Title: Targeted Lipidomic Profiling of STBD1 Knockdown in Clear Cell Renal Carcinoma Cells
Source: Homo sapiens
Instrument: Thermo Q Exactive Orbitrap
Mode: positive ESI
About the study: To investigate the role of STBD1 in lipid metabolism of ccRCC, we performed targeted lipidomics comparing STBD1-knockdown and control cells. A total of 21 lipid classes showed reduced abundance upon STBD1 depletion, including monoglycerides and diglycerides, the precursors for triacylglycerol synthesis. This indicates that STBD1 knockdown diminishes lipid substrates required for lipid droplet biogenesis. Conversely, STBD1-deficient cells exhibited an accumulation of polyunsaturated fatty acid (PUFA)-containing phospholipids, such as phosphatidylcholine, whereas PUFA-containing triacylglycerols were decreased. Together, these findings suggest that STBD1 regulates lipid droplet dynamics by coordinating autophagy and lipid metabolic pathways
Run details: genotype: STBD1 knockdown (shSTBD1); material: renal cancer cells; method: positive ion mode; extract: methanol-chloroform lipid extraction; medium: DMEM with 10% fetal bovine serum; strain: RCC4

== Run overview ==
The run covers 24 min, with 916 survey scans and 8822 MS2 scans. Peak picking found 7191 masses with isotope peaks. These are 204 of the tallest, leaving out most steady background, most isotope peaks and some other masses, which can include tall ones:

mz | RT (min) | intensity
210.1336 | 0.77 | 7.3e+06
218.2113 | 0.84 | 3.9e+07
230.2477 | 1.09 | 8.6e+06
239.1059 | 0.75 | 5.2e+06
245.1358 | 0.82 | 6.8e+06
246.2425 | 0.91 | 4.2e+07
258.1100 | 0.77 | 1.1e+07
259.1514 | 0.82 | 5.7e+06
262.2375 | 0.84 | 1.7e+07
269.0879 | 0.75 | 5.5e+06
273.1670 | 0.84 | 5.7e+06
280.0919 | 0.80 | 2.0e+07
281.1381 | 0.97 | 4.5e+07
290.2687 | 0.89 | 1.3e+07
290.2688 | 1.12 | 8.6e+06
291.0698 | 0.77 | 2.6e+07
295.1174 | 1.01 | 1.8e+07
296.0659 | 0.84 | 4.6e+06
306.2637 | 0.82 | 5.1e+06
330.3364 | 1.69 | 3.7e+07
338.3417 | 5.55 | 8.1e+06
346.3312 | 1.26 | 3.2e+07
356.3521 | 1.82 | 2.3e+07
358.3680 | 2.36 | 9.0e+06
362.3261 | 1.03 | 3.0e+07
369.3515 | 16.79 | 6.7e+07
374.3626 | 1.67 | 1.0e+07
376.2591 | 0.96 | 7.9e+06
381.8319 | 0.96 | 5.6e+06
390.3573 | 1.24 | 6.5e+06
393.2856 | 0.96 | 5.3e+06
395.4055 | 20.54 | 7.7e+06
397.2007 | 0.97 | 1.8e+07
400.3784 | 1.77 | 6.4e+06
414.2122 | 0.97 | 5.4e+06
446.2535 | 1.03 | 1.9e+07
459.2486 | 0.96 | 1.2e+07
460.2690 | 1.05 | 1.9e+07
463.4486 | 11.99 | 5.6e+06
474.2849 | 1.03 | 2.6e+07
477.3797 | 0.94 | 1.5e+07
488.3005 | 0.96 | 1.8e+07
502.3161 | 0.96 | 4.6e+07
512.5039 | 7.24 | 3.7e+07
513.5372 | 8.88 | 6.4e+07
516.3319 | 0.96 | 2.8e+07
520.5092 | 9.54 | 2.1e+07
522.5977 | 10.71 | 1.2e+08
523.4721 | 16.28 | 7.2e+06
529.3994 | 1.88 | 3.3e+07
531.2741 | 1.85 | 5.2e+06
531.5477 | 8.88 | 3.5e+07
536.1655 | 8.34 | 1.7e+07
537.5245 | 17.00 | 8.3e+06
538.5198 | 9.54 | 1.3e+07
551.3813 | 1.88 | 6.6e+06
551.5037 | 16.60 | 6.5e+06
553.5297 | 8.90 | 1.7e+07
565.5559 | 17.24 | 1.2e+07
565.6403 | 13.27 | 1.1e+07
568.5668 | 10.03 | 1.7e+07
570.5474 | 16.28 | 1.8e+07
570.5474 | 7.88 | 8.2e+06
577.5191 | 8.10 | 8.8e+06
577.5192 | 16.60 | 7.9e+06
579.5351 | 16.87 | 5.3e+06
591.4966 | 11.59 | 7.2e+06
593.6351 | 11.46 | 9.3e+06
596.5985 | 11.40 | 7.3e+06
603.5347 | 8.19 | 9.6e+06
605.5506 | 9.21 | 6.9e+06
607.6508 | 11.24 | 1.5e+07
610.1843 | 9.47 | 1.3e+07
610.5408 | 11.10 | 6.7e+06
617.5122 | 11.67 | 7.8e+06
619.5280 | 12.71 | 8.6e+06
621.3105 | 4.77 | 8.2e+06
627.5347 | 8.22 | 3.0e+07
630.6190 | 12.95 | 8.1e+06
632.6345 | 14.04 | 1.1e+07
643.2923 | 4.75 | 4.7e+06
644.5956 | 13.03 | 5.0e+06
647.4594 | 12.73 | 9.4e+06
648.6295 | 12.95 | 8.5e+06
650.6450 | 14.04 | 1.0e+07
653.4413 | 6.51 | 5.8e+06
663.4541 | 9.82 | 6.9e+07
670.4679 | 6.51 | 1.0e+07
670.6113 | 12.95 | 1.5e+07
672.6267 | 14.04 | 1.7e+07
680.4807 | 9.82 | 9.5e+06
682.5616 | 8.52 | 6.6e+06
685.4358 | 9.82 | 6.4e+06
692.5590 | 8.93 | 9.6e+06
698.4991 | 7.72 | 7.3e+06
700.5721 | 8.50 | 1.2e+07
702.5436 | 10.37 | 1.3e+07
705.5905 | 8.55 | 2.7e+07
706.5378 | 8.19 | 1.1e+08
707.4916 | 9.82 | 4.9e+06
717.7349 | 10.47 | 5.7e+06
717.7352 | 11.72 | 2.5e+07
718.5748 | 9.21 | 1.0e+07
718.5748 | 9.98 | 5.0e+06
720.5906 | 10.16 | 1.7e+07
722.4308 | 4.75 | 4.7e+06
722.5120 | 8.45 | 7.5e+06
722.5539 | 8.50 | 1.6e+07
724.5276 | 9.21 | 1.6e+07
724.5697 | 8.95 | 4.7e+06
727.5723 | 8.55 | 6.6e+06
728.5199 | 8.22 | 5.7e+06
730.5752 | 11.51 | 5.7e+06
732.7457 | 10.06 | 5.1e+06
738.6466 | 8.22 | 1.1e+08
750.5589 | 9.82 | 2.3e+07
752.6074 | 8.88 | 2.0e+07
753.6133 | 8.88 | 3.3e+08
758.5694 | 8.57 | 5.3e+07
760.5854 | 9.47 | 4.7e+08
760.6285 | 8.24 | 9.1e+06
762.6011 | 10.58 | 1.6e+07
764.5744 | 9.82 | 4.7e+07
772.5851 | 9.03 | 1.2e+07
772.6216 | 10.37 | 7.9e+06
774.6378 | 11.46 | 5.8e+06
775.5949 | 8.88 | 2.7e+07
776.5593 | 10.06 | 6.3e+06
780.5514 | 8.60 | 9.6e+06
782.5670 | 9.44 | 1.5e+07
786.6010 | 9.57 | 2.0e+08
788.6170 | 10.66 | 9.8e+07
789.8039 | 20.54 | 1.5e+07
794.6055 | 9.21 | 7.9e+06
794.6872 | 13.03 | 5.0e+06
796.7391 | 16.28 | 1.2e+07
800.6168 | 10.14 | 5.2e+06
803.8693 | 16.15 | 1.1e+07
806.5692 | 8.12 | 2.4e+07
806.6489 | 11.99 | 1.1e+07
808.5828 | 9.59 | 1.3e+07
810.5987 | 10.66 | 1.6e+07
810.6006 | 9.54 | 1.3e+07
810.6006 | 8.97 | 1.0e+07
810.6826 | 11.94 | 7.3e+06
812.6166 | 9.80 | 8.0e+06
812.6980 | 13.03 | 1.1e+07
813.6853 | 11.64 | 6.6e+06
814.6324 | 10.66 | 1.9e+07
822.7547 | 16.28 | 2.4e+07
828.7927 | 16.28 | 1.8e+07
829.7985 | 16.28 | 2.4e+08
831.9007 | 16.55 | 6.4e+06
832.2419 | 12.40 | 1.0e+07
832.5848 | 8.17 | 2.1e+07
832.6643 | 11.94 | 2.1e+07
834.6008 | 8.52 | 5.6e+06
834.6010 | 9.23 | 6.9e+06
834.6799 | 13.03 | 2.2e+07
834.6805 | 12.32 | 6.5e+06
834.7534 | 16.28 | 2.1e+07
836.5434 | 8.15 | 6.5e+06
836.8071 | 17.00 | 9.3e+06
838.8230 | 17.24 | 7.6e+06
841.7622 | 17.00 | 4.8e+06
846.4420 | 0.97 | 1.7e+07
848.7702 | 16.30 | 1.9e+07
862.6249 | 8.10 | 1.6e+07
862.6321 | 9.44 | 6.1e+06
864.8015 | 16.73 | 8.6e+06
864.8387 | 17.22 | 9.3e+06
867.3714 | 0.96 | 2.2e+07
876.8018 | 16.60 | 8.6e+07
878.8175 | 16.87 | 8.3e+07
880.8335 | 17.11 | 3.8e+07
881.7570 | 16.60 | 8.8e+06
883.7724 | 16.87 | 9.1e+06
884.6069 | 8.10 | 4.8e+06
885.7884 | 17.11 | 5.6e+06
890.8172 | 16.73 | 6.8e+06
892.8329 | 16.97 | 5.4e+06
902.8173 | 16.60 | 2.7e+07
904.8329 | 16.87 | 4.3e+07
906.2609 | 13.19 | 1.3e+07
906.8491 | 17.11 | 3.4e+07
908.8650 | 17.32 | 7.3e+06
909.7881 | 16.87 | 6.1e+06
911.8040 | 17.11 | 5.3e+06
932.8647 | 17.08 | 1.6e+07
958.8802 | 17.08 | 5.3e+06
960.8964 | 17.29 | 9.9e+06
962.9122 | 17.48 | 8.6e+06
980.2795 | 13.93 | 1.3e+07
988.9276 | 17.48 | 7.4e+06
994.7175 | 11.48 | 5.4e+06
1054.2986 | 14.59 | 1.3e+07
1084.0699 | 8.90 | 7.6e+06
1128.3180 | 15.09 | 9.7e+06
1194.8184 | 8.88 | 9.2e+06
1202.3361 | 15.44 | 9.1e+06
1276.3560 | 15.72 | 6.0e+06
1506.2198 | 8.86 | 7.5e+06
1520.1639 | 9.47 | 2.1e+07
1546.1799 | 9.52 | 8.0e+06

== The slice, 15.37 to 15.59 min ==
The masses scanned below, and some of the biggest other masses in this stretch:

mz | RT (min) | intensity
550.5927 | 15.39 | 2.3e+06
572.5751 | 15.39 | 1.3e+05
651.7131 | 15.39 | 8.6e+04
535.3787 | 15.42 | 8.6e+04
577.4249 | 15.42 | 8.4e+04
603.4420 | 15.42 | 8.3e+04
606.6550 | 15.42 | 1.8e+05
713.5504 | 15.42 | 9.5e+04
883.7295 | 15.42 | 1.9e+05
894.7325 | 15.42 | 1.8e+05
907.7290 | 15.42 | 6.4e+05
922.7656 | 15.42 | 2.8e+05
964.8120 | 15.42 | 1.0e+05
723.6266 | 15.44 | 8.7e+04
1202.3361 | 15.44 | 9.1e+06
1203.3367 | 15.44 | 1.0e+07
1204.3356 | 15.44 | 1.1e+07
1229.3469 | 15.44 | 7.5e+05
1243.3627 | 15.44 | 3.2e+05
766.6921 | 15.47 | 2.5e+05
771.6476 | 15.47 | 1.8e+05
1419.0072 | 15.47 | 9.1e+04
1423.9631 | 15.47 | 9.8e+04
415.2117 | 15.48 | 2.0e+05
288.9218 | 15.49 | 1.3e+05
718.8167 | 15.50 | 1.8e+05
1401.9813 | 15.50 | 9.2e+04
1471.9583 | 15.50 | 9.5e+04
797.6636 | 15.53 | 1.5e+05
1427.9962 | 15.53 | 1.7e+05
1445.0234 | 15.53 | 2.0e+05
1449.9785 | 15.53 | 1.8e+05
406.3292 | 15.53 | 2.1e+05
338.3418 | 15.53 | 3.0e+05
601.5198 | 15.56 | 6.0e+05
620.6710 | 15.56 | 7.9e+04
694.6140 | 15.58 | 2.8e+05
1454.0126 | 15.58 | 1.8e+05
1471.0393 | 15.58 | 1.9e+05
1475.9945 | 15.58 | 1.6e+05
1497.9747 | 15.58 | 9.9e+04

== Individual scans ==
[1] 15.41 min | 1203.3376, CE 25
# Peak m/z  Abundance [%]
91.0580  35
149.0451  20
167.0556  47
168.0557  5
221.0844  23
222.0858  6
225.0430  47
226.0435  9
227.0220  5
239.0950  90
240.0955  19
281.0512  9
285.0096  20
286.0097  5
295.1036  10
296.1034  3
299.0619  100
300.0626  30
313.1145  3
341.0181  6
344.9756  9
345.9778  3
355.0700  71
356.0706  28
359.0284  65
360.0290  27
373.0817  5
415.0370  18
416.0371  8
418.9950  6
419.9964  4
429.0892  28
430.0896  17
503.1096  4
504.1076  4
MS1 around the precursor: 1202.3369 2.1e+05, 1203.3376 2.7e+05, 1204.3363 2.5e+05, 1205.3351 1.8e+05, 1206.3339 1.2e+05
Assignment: Reads as siloxane background ion.

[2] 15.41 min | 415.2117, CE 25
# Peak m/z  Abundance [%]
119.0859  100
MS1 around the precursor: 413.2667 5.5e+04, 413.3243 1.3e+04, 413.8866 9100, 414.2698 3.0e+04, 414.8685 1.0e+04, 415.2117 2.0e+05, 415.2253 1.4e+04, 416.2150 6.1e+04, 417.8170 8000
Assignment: Best ion formula, uncertain: C24H31O6+.
Annotated peaks:
- 119.0859 = C9H11+
Candidates for C24H30O6 [M+H]+, with the chance of each:
- CCc1ccc(C2OC3COC(c4ccc(CC)cc4)OC3C(C(O)CO)O2)cc1, p=11%
- Dimethyldibenzylidene sorbitol, Cc1ccc(C2OC3COC(c4ccc(C)c(C)c4)OC3C(C(O)CO)O2)cc1C, p=7%
- not listed, p=82%

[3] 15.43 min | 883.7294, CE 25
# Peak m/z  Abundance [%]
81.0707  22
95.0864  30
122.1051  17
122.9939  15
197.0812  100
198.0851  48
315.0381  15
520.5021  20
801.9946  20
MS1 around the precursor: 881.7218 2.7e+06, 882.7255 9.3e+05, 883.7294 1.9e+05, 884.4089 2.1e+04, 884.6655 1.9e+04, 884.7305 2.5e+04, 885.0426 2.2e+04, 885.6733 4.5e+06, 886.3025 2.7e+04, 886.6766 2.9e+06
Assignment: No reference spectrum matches. Formula: undetermined. Low-mass fragments fit 95.0864 C7H11+, 81.0707 C6H9+.

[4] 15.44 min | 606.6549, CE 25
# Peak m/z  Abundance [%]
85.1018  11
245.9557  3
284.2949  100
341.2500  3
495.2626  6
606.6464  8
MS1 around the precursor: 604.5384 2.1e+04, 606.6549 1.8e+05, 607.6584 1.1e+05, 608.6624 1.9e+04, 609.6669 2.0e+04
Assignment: Best ion formula, uncertain: C41H84NO+.

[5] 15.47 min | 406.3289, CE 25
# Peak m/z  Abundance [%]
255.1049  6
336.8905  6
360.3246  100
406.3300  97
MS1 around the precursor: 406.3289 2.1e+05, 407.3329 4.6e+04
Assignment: Best ion formula, uncertain: C23H45NNaO3+.
Annotated peaks:
- 406.3300 = C23H45NNaO3+ (precursor)
- 360.3246 = C22H43NNaO+ (CH2O2 lost)
Candidates for C23H45NO3 [M+Na]+, with the chance of each:
- Serinolamide A, CCCCCCCCCCCCCC=CCCC(=O)N(C)C(CO)COC, p=13%
- not listed, p=87%

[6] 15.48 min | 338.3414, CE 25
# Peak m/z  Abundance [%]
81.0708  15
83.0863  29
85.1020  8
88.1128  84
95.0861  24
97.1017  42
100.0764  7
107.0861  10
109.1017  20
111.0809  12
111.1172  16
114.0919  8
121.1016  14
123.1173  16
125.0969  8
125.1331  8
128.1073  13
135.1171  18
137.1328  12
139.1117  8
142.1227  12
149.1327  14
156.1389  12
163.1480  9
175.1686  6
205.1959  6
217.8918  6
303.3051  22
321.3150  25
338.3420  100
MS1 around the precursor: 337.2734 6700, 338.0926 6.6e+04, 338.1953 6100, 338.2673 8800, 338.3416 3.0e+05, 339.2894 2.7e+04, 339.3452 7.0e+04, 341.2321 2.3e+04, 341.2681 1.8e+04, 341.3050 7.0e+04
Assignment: Likely formula C22H43NO ([M+H]+, ion C22H44NO+).
Annotated peaks:
- 338.3420 = C22H44NO+ (precursor)
- 303.3051 = C22H39+ (H2O + NH3 lost)
- 163.1480 = C12H19+
- 156.1389 = C9H18NO+ (C13H26 lost)
- 149.1327 = C11H17+
- 142.1227 = C8H16NO+ (C14H28 lost)
- 139.1117 = C9H15O+ (C13H29N lost)
- 137.1328 = C10H17+
- 135.1171 = C10H15+
- 128.1073 = C7H14NO+
- 125.1331 = C9H17+
- 125.0969 = C8H13O+
- 123.1173 = C9H15+
- 121.1016 = C9H13+
- 114.0919 = C6H12NO+
- 111.1172 = C8H15+
- 111.0809 = C7H11O+
- 109.1017 = C8H13+
- 107.0861 = C8H11+
- 100.0764 = C5H10NO+
- 97.1017 = C7H13+
- 95.0861 = C7H11+
- 88.1128 = C5H14N+
- 85.1020 = C6H13+
- 83.0863 = C6H11+
- 81.0708 = C6H9+

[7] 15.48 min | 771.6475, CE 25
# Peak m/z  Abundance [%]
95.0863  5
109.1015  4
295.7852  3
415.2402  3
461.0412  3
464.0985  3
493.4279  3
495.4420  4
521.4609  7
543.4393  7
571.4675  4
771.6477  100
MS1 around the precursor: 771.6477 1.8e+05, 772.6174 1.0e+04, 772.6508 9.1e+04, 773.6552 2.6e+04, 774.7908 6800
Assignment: Likely formula C47H88O6 ([M+Na]+, ion C47H88NaO6+).
Annotated peaks:
- 771.6477 = C47H88NaO6+ (precursor)
- 543.4393 = C33H60NaO4+
- 521.4609 = C33H61O4+
- 493.4279 = C31H57O4+
- 109.1015 = C8H13+
- 95.0863 = C7H11+

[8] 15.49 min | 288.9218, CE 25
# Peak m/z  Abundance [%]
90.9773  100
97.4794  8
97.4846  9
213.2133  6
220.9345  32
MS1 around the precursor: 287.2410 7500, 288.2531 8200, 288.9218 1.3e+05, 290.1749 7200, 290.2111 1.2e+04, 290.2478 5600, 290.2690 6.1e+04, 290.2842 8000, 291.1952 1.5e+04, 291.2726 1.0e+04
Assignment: Reads as inorganic or metal-containing ion. A better scan would help confirm this.

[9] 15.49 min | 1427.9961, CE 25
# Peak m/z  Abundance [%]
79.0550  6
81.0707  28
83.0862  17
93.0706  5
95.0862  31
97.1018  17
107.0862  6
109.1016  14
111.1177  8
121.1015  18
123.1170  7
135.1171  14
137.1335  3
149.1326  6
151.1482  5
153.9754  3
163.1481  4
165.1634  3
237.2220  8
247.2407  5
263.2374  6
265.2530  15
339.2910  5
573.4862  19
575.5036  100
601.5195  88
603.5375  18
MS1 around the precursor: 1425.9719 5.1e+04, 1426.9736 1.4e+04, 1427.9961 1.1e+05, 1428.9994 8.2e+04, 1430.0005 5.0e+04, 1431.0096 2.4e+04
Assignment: Ion formula C79H145O17P2+; adduct and structure open. Much of the strong signal is not assigned to this ion.

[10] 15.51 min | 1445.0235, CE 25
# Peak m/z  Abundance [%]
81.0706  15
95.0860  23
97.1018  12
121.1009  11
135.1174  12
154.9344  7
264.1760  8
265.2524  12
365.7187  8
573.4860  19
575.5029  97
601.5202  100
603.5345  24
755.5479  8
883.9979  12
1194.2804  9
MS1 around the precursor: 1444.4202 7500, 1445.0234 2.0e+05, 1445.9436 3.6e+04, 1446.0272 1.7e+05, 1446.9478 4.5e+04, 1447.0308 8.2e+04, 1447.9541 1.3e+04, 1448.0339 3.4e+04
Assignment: Comes out with scan 9, and the two masses fit one molecule, C79H144O17P2, as [M+H]+ there and [M+NH4]+ here. So this ion is probably C79H148NO17P2+.

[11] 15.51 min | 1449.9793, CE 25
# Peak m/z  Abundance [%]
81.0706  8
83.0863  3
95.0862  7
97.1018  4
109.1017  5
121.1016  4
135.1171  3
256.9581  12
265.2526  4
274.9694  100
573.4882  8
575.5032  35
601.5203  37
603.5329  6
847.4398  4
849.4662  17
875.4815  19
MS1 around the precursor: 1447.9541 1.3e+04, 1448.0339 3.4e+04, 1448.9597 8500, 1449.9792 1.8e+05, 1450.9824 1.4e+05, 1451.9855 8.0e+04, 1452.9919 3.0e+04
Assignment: Comes out with scan 9, and the two masses fit one molecule, C79H144O17P2, as [M+H]+ there and [M+Na]+ here. That would make the ion C79H144NaO17P2+.

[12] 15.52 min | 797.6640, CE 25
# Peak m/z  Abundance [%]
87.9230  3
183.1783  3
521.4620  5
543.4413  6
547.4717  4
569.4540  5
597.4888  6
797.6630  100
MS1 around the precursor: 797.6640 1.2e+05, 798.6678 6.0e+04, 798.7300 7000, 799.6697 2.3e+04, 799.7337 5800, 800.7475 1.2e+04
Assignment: Best ion formula, uncertain: C49H90NaO6+.

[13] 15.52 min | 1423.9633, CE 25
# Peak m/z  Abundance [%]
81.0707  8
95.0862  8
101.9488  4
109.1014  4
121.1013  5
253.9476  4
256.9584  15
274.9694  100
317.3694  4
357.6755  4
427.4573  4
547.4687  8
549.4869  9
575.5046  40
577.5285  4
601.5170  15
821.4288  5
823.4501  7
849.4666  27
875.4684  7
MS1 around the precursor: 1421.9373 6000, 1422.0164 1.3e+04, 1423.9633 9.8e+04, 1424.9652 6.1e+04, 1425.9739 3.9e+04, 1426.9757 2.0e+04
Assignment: A weak lead: CL 68:4, C77H142O17P2, [M+Na]+. This ion alone may not settle the call.
Annotated peaks:
- 121.1013 = C9H13+
- 109.1014 = C8H13+
- 95.0862 = C7H11+
- 81.0707 = C6H9+

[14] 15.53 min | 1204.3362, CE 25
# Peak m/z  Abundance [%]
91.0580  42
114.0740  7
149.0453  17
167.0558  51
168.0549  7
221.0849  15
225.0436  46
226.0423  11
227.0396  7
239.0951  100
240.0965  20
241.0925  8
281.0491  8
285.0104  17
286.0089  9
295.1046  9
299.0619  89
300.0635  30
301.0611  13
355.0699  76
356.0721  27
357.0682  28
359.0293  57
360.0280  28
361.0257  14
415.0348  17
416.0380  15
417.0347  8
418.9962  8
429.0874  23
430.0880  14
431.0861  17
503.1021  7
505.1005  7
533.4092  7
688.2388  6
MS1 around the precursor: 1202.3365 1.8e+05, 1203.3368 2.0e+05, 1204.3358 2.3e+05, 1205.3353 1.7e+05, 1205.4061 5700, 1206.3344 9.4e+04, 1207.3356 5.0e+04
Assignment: Reads as siloxane background ion.

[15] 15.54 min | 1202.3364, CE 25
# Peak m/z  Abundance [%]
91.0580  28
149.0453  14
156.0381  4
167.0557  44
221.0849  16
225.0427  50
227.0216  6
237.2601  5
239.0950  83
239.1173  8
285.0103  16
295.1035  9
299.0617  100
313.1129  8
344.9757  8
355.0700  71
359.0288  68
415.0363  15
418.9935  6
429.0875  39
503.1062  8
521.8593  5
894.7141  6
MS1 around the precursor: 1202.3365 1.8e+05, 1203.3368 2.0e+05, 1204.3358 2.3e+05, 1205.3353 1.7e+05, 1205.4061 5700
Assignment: Reads as siloxane background ion.

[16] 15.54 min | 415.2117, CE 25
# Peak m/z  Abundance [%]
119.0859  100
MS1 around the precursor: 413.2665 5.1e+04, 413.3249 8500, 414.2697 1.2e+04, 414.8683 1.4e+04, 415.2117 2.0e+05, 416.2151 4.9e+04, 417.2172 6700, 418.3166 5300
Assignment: Best ion formula, uncertain: C24H31O6+.
Annotated peaks:
- 119.0859 = C9H11+

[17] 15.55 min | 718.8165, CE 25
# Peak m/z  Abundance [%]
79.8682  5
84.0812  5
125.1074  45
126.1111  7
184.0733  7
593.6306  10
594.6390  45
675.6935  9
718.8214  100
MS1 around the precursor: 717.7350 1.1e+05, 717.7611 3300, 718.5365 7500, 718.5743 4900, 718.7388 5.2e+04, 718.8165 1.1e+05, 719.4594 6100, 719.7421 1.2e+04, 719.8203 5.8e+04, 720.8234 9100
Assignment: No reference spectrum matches. Formula: undetermined. Low-mass fragments fit 125.1074 C7H13N2+, 84.0812 C5H10N+.

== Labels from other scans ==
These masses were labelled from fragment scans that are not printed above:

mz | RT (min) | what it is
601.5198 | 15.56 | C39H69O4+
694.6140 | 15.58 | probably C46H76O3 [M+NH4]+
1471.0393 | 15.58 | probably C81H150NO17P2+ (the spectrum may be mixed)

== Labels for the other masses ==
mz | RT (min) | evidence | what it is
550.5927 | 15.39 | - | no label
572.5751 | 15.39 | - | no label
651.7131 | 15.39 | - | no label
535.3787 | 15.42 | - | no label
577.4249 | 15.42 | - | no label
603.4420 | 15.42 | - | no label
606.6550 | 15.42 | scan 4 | tentatively C41H84NO+
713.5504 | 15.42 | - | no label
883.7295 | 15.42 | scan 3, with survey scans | probably an isotope peak of 880.7182
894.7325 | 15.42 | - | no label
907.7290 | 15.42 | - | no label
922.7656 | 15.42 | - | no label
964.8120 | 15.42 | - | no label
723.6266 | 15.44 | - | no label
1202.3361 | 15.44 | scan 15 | probably a siloxane background ion
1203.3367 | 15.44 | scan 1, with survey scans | probably an isotope peak of 1202.3361
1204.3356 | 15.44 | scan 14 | probably a siloxane background ion
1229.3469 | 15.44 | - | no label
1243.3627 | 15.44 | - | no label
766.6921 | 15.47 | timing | probably [M+NH4]+ of the molecule that gives 771.6476 (C47H88O6)
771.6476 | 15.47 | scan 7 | probably C47H88O6 [M+Na]+
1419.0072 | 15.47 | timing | probably [M+NH4]+ of the molecule that gives 1423.9631 (tentatively CL 68:4)
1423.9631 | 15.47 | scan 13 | tentatively CL 68:4, C77H142O17P2 [M+Na]+
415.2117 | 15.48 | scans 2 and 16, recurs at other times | tentatively C24H31O6+ (perhaps background, or a peak's tail)
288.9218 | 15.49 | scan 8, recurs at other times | probably an inorganic or metal-containing ion (perhaps background, or a peak's tail)
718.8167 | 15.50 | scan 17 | no label
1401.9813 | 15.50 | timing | probably [M+H]+ of the molecule that gives 1423.9631 (tentatively CL 68:4)
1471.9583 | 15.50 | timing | probably [M+2Na-H]+ of the molecule that gives 1445.0234 (C79H144O17P2)
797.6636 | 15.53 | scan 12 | tentatively C49H90NaO6+
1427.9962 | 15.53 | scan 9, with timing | probably [M+H]+ of the molecule that gives 1445.0234 (C79H144O17P2)
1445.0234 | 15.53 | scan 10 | probably C79H148NO17P2+ (the spectrum may be mixed), which with 1427.9962, 1449.9785 and 1471.9583 fits [M+NH4]+ of C79H144O17P2
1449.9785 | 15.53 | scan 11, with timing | probably [M+Na]+ of the molecule that gives 1445.0234 (C79H144O17P2)
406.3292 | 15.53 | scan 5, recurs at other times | tentatively C23H45NNaO3+ (perhaps background, or a peak's tail)
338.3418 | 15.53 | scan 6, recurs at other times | probably C22H43NO [M+H]+ (perhaps background, or a peak's tail)
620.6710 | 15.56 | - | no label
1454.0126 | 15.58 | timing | probably [M+H]+ of the molecule that gives 1471.0393 (C81H146O17P2)
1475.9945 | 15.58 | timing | probably [M+Na]+ of the molecule that gives 1471.0393 (C81H146O17P2)
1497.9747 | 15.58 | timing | probably [M+2Na-H]+ of the molecule that gives 1471.0393 (C81H146O17P2)

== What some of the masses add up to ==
- At 15.47 min, 3 masses probably come from one molecule, tentatively CL 68:4 (C77H142O17P2): 1423.9631 [M+Na]+, 1401.9813 [M+H]+ and 1419.0072 [M+NH4]+.
- At 15.47 min, 2 masses probably come from one molecule, C47H88O6: 771.6476 [M+Na]+ and 766.6921 [M+NH4]+.
- At 15.53 min, 4 masses probably come from one molecule, C79H144O17P2: 1445.0234 [M+NH4]+, 1427.9962 [M+H]+, 1449.9785 [M+Na]+ and 1471.9583 [M+2Na-H]+.
- At 15.58 min, 4 masses probably come from one molecule, C81H146O17P2: 1471.0393 [M+NH4]+, 1454.0126 [M+H]+, 1475.9945 [M+Na]+ and 1497.9747 [M+2Na-H]+.